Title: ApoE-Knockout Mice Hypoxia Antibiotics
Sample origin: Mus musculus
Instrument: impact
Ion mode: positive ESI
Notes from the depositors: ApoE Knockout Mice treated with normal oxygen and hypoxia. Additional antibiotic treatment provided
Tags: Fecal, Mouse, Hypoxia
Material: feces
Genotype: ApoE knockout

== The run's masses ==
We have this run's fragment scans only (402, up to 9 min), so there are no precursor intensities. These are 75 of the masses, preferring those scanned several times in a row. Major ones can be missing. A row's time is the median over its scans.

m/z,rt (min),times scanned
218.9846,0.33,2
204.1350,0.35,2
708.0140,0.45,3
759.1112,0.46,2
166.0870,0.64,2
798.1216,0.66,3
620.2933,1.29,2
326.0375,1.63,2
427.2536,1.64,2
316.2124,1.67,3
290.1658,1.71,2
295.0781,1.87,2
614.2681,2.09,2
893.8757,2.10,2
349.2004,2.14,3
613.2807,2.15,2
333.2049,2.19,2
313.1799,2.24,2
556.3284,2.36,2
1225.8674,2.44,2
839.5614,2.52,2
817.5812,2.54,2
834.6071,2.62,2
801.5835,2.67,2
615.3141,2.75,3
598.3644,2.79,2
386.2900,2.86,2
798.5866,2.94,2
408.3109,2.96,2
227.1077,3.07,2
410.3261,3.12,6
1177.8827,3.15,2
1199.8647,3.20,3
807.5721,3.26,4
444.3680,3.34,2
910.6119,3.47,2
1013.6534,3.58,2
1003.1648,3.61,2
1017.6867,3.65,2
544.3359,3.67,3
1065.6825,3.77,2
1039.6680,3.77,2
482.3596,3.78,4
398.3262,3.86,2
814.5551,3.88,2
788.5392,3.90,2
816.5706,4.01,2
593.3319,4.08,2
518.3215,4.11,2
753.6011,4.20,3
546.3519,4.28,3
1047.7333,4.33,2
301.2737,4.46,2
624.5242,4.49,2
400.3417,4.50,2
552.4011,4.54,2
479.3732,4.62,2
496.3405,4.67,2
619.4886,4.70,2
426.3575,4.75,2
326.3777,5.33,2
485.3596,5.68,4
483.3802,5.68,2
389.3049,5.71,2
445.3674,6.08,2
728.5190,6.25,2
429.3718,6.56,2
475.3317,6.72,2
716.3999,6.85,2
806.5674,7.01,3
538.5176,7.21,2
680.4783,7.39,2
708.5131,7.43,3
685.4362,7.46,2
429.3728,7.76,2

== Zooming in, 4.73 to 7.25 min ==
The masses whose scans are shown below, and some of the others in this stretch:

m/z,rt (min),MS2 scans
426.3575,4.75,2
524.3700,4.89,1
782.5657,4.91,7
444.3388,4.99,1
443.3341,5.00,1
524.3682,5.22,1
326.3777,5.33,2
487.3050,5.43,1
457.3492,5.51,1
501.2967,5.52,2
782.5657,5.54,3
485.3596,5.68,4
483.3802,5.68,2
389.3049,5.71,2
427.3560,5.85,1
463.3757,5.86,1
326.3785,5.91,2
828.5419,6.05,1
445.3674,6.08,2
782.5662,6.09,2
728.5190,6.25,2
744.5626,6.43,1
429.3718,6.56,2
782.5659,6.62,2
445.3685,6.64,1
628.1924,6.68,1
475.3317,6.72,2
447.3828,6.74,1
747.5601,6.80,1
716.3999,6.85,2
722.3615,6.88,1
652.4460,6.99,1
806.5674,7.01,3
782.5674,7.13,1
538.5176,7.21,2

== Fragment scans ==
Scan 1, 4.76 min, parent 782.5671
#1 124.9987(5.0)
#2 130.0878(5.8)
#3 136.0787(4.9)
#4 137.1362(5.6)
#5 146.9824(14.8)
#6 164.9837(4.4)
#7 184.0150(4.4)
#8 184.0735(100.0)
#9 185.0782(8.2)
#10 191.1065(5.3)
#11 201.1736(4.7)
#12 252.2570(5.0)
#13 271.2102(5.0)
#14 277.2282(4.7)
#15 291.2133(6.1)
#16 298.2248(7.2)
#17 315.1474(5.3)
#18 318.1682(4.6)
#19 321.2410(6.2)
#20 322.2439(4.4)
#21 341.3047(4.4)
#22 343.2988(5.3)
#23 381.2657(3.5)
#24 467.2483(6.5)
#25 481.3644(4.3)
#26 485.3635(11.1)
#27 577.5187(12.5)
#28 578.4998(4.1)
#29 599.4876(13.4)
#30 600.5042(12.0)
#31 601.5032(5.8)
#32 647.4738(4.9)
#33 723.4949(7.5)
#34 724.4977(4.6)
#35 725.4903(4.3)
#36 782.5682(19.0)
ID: Likely formula C44H80NO8P ([M+H]+, ion C44H81NO8P+). Estimated probability 0.76.
Peak formulas, by exact mass: 184.0735 = C5H15NO4P+; 191.1065 = C12H15O2+; 318.1682 = C11H29NO7P+; 341.3047 = C21H41O3+; 343.2988 = C24H39O+; 481.3644 = C25H54O6P+; 577.5187 = C37H69O4+; 723.4949 = C41H72O8P+ (C3H9N lost); 782.5682 = C44H81NO8P+ precursor

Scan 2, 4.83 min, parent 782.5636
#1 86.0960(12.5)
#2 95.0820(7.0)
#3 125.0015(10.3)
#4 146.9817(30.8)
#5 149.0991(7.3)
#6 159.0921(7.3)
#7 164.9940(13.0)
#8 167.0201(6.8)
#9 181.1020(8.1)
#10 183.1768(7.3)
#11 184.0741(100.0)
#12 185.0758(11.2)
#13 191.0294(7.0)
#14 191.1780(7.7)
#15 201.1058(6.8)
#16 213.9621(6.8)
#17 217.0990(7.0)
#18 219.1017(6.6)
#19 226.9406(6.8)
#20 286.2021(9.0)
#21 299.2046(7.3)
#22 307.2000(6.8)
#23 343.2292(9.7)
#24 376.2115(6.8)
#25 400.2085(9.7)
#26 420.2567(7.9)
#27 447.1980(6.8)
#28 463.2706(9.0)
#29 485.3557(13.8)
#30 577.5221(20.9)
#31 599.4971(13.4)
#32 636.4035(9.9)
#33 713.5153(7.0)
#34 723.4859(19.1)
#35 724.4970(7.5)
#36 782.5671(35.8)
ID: Best ion formula, uncertain: C42H82NNaO8P+. Estimated probability 0.84. Class: Glycerophospholipids.
Peak formulas, by exact mass: 86.0960 = C5H12N+; 146.9817 = C2H5NaO4P+; 181.1020 = C14H13+; 219.1017 = C13H15O3+; 286.2021 = C15H28NO4+; 343.2292 = C22H31O3+; 577.5221 = C37H69O4+; 713.5153 = C40H74O8P+; 782.5671 = C42H82NNaO8P+ precursor

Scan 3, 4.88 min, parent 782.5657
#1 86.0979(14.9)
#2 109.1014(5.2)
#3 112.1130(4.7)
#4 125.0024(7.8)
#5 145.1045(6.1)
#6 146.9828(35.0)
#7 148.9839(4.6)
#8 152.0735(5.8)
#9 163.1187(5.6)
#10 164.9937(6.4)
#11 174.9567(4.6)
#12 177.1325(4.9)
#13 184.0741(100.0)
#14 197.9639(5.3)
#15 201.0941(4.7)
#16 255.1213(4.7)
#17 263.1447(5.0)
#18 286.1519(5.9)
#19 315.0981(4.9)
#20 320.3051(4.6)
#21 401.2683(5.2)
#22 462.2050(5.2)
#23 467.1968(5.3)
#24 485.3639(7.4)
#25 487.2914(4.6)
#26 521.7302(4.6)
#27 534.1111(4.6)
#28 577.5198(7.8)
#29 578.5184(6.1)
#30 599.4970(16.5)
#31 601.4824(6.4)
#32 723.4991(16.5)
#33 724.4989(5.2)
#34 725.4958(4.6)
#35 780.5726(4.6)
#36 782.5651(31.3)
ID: Likely the lipid PC 36:4 (C44H80NO8P, [M+H]+). Estimated probability 0.89.
Peak formulas, by exact mass: 109.1014 = C8H13+; 112.1130 = C7H14N+; 184.0741 = C5H15NO4P+; 263.1447 = C19H19O+; 315.0981 = C14H20O6P+; 577.5198 = C37H69O4+; 578.5184 = C36H68NO4+; 601.4824 = C38H65O5+; 723.4991 = C41H72O8P+ (C3H9N lost); 782.5651 = C44H81NO8P+ precursor

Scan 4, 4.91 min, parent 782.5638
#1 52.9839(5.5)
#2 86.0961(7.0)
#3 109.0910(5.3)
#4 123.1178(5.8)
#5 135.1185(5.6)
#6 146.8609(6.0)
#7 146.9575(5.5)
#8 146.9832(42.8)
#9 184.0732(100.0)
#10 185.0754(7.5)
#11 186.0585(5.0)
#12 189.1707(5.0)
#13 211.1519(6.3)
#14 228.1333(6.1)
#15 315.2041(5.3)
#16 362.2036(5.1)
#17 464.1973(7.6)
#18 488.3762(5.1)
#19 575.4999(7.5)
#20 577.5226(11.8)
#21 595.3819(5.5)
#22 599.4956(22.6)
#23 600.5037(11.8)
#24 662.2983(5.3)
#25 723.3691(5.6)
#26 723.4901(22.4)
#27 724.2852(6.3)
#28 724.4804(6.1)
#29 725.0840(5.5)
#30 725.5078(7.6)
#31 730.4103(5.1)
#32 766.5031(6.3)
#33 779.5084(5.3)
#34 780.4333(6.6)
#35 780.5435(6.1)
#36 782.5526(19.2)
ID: Best ion formula, uncertain: C42H82NNaO8P+. Estimated probability 0.89. Class: Glycerophospholipids.
Peak formulas, by exact mass: 86.0961 = C5H12N+; 123.1178 = C9H15+; 575.4999 = C35H68NaO4+; 725.5078 = C39H75NaO8P+ (C3H7N lost)

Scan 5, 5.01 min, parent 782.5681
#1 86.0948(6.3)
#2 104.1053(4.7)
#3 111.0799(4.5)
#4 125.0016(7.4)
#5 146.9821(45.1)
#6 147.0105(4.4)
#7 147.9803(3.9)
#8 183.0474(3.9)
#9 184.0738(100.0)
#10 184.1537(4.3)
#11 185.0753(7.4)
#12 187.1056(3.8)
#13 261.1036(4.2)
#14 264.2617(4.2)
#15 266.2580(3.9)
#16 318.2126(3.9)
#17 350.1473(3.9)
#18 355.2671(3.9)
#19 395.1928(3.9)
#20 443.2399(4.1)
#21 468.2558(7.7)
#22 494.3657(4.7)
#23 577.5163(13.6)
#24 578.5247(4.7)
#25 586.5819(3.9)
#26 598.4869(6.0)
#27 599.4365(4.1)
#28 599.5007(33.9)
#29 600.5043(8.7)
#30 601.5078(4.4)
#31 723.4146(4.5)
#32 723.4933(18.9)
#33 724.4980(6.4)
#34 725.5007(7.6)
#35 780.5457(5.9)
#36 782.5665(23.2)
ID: Ion formula C42H82NNaO8P+; adduct and structure open. Estimated probability 0.97. Class: Glycerophospholipids.
Peak formulas, by exact mass: 111.0799 = C7H11O+; 146.9821 = C2H5NaO4P+; 577.5163 = C35H70NaO4+; 599.5007 = C37H68NaO4+; 723.4933 = C39H73NaO8P+ (C3H9N lost); 782.5665 = C42H82NNaO8P+ precursor

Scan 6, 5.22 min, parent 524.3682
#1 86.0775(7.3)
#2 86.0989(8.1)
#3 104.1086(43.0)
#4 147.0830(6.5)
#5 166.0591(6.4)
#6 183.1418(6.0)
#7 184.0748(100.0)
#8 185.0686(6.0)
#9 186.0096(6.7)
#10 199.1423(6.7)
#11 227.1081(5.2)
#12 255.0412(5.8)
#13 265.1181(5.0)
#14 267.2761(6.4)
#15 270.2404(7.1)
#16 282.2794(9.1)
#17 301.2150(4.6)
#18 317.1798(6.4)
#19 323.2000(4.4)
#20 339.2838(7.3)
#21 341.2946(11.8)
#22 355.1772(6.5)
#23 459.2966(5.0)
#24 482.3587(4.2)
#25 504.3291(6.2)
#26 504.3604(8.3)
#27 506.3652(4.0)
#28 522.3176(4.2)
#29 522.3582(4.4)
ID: Level 3: LPC 18:0 | C26H54NO7P | [M+H]+.
Peak formulas, by exact mass: 184.0748 = C5H15NO4P+; 227.1081 = C15H15O2+; 282.2794 = C18H36NO+; 323.2000 = C15H32O5P+; 482.3587 = C24H53NO6P+ (C2H2O lost)

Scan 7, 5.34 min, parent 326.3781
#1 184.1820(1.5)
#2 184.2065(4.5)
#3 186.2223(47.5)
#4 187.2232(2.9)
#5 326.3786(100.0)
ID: Didecyl-dimethylammonium, CCCCCCCCCC[N+](C)(C)CCCCCCCCCC or a close isomer (C22H48N, [M]+). Estimated probability 0.95.
Chance of each structure for C22H48N [M]+: Didecyl-dimethylammonium, CCCCCCCCCC[N+](C)(C)CCCCCCCCCC: 0.48; none of these: 0.52
Peak formulas, by exact mass: 184.2065 = C12H26N+; 186.2223 = C12H28N+; 326.3786 = C22H48N+ precursor

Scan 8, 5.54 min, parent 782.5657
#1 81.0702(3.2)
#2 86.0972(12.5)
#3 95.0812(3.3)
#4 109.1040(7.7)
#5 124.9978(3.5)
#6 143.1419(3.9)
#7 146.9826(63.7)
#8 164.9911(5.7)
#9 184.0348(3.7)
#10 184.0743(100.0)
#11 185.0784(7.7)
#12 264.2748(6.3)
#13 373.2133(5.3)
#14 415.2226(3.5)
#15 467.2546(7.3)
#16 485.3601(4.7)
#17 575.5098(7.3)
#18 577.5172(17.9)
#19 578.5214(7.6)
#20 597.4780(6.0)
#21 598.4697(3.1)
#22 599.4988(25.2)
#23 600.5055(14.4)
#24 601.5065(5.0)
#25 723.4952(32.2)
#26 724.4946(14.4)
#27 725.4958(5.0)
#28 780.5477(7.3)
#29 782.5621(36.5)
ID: Ion formula C42H82NNaO8P+; adduct and structure open. Estimated probability 1.00.
Peak formulas, by exact mass: 86.0972 = C5H12N+; 146.9826 = C2H5NaO4P+; 467.2546 = C23H41NaO6P+; 723.4952 = C39H73NaO8P+ (C3H9N lost); 782.5621 = C42H82NNaO8P+ precursor

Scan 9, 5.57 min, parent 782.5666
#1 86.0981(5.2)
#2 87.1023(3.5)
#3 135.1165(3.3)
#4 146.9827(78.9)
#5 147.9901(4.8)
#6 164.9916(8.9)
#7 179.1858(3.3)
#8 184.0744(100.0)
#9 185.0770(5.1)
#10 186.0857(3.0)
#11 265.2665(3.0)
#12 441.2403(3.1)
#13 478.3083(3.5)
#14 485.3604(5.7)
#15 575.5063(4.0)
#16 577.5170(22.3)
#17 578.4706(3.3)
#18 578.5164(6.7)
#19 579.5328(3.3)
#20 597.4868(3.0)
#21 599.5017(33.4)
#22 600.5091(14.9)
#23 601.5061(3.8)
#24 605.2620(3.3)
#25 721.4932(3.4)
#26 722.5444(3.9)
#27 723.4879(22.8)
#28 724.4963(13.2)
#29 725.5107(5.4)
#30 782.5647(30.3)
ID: Ion formula C42H82NNaO8P+; adduct and structure open. Estimated probability 1.00.
Peak formulas, by exact mass: 146.9827 = C2H5NaO4P+; 575.5063 = C37H67O4+; 725.5107 = C39H75NaO8P+ (C3H7N lost); 782.5647 = C42H82NNaO8P+ precursor

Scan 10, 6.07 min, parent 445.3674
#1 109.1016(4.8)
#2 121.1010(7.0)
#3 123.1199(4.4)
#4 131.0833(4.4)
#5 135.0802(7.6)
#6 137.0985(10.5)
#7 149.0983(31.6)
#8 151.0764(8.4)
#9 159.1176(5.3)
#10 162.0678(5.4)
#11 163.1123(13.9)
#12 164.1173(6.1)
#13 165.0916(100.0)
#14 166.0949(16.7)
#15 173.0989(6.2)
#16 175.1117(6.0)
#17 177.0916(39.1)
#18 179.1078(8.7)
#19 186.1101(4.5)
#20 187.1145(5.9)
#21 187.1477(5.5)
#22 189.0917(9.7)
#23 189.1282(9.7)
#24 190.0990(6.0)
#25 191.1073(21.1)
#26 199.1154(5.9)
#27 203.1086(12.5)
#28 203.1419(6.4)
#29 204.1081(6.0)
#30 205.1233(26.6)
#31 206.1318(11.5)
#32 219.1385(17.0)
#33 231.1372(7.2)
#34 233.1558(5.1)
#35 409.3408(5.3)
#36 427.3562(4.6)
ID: Ion formula C29H49O3+; adduct and structure open. Estimated probability 1.00.
Chance of each structure for C29H48O3 [M+H]+: Cc1c(C)c2c(c(C)c1O)CC(=O)C(C)(CCCC(C)CCCC(C)CCCC(C)C)O2: 0.07; Cc1c(C)c2c(c(C)c1O)CCC(C)(CCCC(C)CCCC(C)CCCC(C)C=O)O2 (in silico): 0.05; none of these: 0.88
Peak formulas, by exact mass: 109.1016 = C8H13+; 121.1010 = C9H13+; 135.0802 = C9H11O+; 151.0764 = C9H11O2+; 159.1176 = C12H15+; 163.1123 = C11H15O+; 165.0916 = C10H13O2+; 175.1117 = C12H15O+; 177.0916 = C11H13O2+; 179.1078 = C11H15O2+; 187.1477 = C14H19+; 189.0917 = C12H13O2+; 189.1282 = C13H17O+; 191.1073 = C12H15O2+; 205.1233 = C13H17O2+; 219.1385 = C14H19O2+; 231.1372 = C15H19O2+; 427.3562 = C29H47O2+ (H2O lost)

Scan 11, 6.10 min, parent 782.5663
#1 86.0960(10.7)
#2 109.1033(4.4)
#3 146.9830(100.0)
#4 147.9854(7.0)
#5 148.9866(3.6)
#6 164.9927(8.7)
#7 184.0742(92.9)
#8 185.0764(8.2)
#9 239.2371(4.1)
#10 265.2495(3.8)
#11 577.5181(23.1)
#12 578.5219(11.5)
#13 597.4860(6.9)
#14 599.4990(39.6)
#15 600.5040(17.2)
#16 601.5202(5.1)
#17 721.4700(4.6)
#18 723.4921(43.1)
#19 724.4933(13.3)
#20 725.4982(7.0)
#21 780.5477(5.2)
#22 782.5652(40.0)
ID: Ion formula C42H82NNaO8P+; adduct and structure open. Estimated probability 1.00.
Peak formulas, by exact mass: 86.0960 = C5H12N+; 146.9830 = C2H5NaO4P+; 164.9927 = C2H7NaO5P+; 239.2371 = C16H31O+; 723.4921 = C39H73NaO8P+ (C3H9N lost); 782.5652 = C42H82NNaO8P+ precursor

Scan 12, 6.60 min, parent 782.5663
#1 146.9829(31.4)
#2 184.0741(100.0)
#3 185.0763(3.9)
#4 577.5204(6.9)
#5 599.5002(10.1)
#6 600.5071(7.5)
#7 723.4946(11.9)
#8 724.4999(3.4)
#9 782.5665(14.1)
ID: Ion formula C42H82NNaO8P+; adduct and structure open. Estimated probability 0.97.
Peak formulas, by exact mass: 146.9829 = C2H5NaO4P+; 599.5002 = C37H68NaO4+; 600.5071 = C33H72NNaO4P+; 723.4946 = C39H73NaO8P+ (C3H9N lost); 782.5665 = C42H82NNaO8P+ precursor

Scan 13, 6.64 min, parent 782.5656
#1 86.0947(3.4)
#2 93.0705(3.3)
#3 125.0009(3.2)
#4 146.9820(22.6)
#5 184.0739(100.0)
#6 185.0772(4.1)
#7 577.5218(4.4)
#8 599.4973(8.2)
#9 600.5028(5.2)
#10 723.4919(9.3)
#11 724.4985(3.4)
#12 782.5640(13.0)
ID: Ion formula C42H82NNaO8P+; adduct and structure open. Estimated probability 0.97.
Peak formulas, by exact mass: 146.9820 = C2H5NaO4P+; 577.5218 = C37H69O4+; 723.4919 = C39H73NaO8P+ (C3H9N lost); 782.5640 = C42H82NNaO8P+ precursor

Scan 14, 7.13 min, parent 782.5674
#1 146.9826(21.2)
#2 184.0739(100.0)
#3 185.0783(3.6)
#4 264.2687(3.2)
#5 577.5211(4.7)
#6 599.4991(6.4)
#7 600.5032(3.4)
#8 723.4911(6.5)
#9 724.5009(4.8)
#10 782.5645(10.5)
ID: Ion formula C42H82NNaO8P+; adduct and structure open. Estimated probability 0.97.
Peak formulas, by exact mass: 146.9826 = C2H5NaO4P+; 723.4911 = C39H73NaO8P+ (C3H9N lost); 782.5645 = C42H82NNaO8P+ precursor

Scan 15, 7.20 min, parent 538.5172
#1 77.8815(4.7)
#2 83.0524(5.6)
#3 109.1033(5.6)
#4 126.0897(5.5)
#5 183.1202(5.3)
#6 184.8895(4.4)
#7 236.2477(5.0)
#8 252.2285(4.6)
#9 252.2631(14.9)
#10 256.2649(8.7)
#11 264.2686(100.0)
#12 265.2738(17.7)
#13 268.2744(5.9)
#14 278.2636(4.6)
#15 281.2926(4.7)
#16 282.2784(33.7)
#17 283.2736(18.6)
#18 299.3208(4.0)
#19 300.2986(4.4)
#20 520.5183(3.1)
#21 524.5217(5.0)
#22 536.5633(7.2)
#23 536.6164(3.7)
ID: Level 3: Cer 18:1;O2/16:0 | C34H67NO3 | [M+H]+.
Peak formulas, by exact mass: 256.2649 = C16H34NO+; 264.2686 = C18H34N+; 282.2784 = C18H36NO+

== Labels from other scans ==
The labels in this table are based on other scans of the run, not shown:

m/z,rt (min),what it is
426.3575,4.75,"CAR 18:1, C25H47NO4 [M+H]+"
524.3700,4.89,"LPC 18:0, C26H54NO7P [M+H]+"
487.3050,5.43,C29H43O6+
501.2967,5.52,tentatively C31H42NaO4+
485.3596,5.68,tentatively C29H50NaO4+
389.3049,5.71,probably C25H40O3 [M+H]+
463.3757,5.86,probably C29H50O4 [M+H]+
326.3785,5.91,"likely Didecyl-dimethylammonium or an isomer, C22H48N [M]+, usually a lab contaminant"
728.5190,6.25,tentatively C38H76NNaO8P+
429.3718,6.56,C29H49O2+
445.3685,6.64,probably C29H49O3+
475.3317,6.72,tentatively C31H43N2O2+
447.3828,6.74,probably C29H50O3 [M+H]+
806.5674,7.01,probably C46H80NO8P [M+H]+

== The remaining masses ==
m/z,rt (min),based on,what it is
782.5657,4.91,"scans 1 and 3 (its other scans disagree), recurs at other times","likely PC 36:4, C44H80NO8P [M+H]+ (perhaps background, or a peak's tail)"
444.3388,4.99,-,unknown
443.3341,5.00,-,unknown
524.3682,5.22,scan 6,"LPC 18:0, C26H54NO7P [M+H]+"
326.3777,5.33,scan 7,"Didecyl-dimethylammonium or an isomer, C22H48N [M]+, usually a lab contaminant"
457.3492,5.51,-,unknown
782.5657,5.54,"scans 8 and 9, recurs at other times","C42H82NNaO8P+ (perhaps background, or a peak's tail)"
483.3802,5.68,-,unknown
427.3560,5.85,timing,probably [M+H-2H2O]+ of the molecule that gives 463.3757 (C29H50O4)
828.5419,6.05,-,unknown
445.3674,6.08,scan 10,C29H49O3+
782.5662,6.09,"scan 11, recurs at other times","C42H82NNaO8P+ (perhaps background, or a peak's tail)"
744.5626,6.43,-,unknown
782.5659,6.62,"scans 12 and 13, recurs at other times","C42H82NNaO8P+ (perhaps background, or a peak's tail)"
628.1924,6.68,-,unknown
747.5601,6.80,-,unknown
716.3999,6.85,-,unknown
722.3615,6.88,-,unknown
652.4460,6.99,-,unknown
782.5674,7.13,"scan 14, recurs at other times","C42H82NNaO8P+ (perhaps background, or a peak's tail)"
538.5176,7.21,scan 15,"Cer 18:1;O2/16:0, C34H67NO3 [M+H]+"

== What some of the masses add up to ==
- At 5.86 min, 2 masses probably come from one molecule, C29H50O4: 463.3757 [M+H]+ and 427.3560 [M+H-2H2O]+.